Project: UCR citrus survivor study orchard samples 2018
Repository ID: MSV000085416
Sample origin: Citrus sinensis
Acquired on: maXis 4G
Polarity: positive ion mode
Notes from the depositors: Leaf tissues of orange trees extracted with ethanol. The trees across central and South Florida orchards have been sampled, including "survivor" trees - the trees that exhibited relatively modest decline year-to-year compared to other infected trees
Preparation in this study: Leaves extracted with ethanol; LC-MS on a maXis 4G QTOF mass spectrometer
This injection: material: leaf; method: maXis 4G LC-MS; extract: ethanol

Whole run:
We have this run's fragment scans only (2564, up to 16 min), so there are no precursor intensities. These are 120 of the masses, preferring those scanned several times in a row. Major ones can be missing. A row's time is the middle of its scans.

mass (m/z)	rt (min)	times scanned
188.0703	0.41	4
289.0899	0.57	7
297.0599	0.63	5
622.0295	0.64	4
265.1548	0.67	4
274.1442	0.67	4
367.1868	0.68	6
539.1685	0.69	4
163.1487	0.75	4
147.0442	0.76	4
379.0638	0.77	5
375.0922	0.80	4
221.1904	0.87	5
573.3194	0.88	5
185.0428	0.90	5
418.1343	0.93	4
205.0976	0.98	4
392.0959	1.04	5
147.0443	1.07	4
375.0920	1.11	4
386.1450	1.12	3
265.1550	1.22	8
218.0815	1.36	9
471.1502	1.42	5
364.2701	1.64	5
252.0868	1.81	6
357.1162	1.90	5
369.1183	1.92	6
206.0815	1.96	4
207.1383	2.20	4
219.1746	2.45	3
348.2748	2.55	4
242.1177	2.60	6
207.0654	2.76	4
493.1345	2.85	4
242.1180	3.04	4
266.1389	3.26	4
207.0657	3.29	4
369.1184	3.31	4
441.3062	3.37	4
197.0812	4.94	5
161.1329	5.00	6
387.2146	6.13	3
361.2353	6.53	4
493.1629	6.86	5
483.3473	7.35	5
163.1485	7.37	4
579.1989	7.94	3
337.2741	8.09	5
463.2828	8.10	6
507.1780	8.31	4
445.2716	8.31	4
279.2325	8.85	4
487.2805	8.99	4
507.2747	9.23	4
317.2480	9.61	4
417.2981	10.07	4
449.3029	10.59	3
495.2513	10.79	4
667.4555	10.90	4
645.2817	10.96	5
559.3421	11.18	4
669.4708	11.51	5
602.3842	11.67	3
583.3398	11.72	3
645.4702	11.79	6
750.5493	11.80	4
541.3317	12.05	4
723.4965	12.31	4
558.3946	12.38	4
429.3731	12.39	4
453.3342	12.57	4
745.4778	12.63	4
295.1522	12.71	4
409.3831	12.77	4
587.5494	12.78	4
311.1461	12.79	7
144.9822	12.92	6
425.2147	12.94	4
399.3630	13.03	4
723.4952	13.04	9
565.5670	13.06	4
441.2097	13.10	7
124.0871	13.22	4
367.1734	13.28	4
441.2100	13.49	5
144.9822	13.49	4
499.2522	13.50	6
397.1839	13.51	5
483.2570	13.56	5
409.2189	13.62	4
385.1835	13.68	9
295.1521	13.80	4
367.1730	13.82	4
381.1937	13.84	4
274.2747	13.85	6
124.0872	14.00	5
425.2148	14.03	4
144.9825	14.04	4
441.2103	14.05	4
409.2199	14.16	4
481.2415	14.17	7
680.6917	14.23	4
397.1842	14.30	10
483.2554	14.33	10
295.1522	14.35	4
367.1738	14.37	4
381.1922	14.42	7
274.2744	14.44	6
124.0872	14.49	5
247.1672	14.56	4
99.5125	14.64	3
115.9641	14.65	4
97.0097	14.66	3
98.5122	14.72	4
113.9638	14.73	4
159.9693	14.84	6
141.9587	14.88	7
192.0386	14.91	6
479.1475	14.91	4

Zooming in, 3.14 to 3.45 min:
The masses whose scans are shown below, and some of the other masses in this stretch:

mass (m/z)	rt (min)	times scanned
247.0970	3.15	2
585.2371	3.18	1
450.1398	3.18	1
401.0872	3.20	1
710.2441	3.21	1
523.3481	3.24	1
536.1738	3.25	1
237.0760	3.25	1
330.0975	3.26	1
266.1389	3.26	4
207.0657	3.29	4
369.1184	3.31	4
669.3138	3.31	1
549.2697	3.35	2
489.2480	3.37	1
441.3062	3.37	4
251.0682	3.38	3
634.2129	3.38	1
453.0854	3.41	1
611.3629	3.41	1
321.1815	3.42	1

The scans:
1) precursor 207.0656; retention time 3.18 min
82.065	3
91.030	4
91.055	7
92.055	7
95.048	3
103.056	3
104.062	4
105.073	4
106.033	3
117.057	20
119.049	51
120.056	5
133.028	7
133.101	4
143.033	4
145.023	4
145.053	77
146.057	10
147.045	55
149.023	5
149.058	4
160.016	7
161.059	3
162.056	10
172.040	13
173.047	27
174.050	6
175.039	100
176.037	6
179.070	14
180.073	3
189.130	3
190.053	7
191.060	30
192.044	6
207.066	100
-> C11H11O4+; most likely C11H10O4 as [M+H]+. No structure assigned.
Assigned peaks: m/z 207.066 C11H11O4+ precursor | m/z 179.070 C10H11O3+ (CO lost) | m/z 175.039 C10H7O3+ (CH4O lost) | m/z 149.023 C8H5O3+ (C3H6O lost) | m/z 147.045 C9H7O2+ (C2H4O2 lost) | m/z 133.028 C8H5O2+ (C3H6O2 lost) | m/z 119.049 C8H7O+ (C3H4O3 lost) | m/z 91.055 C7H7+

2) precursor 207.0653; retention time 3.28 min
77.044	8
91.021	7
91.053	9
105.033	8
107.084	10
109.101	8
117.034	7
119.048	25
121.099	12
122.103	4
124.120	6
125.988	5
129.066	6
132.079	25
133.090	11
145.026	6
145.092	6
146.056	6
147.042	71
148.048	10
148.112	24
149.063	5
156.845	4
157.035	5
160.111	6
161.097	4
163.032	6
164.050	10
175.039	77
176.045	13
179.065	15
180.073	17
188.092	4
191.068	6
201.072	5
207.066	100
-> Composition C11H11O4+; not identified further. May be an in-source fragment.

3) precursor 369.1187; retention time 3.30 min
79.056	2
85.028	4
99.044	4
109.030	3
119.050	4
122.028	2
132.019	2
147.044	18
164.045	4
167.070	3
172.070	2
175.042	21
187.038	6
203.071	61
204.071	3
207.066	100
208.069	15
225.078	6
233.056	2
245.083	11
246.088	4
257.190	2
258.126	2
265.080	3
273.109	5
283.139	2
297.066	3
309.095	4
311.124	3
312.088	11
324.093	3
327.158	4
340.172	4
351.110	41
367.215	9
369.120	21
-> C17H21O9+; most likely C17H22O10 as [M+H-H2O]+. No structure assigned. This scan alone may not settle the call.
Assigned peaks: m/z 369.120 C17H21O9+ precursor | m/z 207.066 C11H11O4+ | m/z 203.071 C12H11O3+ | m/z 187.038 C11H7O3+ | m/z 147.044 C9H7O2+ | m/z 119.050 C8H7O+ | m/z 99.044 C5H7O2+ | m/z 85.028 C4H5O2+

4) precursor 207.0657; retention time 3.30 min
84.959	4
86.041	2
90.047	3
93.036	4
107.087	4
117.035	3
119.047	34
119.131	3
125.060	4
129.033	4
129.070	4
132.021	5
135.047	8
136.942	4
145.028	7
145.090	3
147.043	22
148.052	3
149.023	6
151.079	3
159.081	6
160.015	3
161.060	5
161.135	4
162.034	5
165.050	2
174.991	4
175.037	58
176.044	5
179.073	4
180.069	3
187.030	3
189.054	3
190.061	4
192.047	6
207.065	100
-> Composition C11H11O4+; not identified further. May be an in-source fragment.

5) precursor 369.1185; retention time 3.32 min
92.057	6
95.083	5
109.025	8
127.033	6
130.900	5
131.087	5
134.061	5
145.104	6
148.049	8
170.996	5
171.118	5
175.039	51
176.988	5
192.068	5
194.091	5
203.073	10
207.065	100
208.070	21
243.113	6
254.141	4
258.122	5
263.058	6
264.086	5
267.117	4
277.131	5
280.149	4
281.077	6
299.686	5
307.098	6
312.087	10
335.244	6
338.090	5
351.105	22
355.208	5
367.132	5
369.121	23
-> C17H21O9+; most likely C17H20O9 as [M+H]+. No structure assigned.
Assigned peaks: m/z 369.121 C17H21O9+ precursor | m/z 207.065 C11H11O4+ | m/z 175.039 C10H7O3+

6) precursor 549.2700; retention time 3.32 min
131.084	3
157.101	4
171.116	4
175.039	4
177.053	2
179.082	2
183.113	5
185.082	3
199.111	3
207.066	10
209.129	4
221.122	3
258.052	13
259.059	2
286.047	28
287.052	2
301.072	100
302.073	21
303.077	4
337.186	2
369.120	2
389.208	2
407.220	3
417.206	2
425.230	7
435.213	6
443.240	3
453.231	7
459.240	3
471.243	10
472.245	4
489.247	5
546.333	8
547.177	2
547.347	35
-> Best ion formula, uncertain: C29H41O10+.
Assigned peaks: m/z 301.072 C16H13O6+ | m/z 286.047 C15H10O6+• | m/z 258.052 C14H10O5+• | m/z 207.066 C11H11O4+

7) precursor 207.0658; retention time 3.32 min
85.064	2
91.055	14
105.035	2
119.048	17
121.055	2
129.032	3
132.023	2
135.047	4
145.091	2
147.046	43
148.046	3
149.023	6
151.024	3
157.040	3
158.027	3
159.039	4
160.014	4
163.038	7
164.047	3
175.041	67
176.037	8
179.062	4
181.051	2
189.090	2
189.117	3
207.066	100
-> Composition C11H11O4+; not identified further. This scan alone may not settle the call.

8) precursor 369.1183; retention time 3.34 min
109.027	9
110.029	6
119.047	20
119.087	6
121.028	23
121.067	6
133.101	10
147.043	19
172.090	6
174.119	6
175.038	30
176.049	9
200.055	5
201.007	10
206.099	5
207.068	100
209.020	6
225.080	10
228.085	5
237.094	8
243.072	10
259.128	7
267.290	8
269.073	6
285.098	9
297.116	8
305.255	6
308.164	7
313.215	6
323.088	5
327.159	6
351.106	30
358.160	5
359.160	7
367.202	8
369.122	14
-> C17H21O9+; most likely C17H20O9 as [M+H]+. No structure assigned.

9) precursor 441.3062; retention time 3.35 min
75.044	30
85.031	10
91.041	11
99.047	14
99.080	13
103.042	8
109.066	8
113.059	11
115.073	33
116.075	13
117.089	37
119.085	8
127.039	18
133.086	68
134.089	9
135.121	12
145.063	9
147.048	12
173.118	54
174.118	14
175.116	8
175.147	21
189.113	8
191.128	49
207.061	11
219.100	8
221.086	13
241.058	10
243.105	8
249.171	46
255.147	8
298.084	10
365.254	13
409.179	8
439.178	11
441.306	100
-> C21H45O9+; most likely C21H44O9 as [M+H]+. No structure assigned.

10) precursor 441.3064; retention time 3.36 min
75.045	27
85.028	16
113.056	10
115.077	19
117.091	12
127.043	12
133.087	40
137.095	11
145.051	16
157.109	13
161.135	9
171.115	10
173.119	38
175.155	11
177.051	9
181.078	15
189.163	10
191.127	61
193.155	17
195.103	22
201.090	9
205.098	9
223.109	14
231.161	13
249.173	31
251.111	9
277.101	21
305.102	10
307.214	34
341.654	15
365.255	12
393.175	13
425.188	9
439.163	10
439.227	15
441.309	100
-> Low-mass fragments fit 117.091 C6H13O2+, 85.028 C4H5O2+. No confident formula. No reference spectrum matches.

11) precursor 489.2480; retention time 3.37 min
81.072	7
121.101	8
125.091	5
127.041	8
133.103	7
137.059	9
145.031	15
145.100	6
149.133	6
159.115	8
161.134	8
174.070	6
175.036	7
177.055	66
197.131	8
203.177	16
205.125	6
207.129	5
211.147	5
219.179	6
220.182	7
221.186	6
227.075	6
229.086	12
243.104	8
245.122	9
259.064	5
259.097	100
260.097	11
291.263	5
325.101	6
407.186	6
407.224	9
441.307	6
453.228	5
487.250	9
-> Best ion formula, uncertain: C27H37O8+.
Assigned peaks: m/z 453.228 C27H33O6+ (2 H2O lost) | m/z 407.186 C25H27O5+ | m/z 259.097 C15H15O4+ | m/z 229.086 C14H13O3+ | m/z 177.055 C10H9O3+ | m/z 161.134 C12H17+ | m/z 149.133 C11H17+ | m/z 137.059 C8H9O2+ | m/z 121.101 C9H13+

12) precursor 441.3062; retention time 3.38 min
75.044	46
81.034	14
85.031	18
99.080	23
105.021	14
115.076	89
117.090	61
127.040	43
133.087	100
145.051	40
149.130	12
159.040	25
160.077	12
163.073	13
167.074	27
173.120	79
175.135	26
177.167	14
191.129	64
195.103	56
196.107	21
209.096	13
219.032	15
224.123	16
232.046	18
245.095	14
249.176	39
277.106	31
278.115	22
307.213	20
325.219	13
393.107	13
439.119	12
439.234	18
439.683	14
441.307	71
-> Best ion formula, uncertain: C21H45O9+.

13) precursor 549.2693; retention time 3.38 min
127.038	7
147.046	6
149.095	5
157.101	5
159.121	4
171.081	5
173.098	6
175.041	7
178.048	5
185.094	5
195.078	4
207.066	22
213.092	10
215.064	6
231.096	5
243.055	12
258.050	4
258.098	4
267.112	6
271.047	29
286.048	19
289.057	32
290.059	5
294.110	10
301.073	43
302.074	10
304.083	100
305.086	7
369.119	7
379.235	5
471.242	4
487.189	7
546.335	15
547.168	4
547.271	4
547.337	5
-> Composition C29H41O10+; not identified further. This scan alone may not settle the call.

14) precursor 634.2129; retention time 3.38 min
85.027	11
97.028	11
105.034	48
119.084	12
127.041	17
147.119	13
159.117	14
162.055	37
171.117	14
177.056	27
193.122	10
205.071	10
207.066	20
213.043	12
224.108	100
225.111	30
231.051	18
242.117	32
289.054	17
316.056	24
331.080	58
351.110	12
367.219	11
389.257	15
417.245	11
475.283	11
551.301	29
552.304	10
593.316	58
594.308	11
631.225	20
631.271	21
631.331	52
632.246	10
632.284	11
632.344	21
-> Best ion formula, uncertain: C30H36NO14+.

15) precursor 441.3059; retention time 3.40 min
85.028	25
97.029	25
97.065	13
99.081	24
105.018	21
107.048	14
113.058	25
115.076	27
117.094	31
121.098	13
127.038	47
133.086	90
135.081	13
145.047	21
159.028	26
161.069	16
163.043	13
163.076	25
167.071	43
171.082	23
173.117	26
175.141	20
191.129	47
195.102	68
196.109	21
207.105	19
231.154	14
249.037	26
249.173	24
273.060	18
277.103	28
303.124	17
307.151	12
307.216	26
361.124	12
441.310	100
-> Low-mass fragments fit 173.117 C9H17O3+, 135.081 C9H11O+, 133.086 C6H13O3+, 105.018 C3H5O4+, 99.081 C6H11O+, 97.065 C6H9O+. No confident formula. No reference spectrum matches.

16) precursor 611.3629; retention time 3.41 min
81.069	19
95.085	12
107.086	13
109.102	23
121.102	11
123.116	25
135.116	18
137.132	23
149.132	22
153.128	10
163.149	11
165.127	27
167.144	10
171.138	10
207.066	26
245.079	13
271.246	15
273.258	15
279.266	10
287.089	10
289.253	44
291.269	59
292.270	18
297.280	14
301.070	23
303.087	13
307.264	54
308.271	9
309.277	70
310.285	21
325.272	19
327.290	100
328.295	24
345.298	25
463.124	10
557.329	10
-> Low-mass fragments fit 165.127 C11H17O+, 163.149 C12H19+, 153.128 C10H17O+, 149.132 C11H17+, 135.116 C10H15+, 123.116 C9H15+, 121.102 C9H13+, 109.102 C8H13+, 107.086 C8H11+, 95.085 C7H11+. No confident formula. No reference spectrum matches.

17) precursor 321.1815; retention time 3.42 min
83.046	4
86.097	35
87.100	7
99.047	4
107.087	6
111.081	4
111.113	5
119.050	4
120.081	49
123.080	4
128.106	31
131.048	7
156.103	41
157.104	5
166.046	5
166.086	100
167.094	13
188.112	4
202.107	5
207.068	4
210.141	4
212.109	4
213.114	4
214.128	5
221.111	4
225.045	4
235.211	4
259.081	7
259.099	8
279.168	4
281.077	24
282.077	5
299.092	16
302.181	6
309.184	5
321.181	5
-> C17H25N2O4+; most likely C17H24N2O4 as [M+H]+. No structure assigned. This scan alone may not settle the call.
Structure candidates for C17H24N2O4 [M+H]+, most likely first: CC(=O)NC(CC(C)C)C(=O)NC(Cc1ccccc1)C(=O)O (0.15) | something else (0.85)
Assigned peaks: m/z 321.181 C17H25N2O4+ precursor | m/z 202.107 C9H16NO4+ | m/z 167.094 C9H13NO2+• | m/z 166.086 C9H12NO2+ | m/z 156.103 C8H14NO2+ | m/z 128.106 C7H14NO+ | m/z 120.081 C8H10N+ | m/z 119.050 C8H7O+ | m/z 86.097 C5H12N+

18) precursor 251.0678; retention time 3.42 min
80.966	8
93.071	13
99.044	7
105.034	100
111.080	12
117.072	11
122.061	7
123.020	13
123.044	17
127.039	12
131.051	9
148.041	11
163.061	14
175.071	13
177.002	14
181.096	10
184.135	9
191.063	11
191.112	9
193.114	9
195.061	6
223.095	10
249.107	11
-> Low-mass fragments fit 127.039 C6H7O3+, 122.061 C7H8NO+, 99.044 C5H7O2+. No confident formula. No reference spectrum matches.

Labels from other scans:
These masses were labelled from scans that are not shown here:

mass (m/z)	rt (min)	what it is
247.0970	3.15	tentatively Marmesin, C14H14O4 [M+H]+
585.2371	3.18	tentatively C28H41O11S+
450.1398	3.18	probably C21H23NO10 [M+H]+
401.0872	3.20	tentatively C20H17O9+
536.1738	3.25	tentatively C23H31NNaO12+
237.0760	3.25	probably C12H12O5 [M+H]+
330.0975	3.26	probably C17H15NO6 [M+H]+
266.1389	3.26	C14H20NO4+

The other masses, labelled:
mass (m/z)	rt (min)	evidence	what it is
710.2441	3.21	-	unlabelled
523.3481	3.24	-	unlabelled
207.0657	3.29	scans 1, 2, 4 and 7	probably C11H10O4 [M+H]+
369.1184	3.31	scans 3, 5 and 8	probably C17H22O10 [M+H-H2O]+
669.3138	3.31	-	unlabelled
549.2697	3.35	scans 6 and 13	tentatively C29H41O10+
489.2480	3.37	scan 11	tentatively C27H37O8+
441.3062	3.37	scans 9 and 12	probably C21H44O9 [M+H]+
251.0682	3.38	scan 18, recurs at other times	unlabelled (perhaps background, or a peak's tail)
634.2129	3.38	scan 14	tentatively C30H36NO14+
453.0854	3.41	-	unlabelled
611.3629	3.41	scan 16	unlabelled
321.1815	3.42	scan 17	probably C17H24N2O4 [M+H]+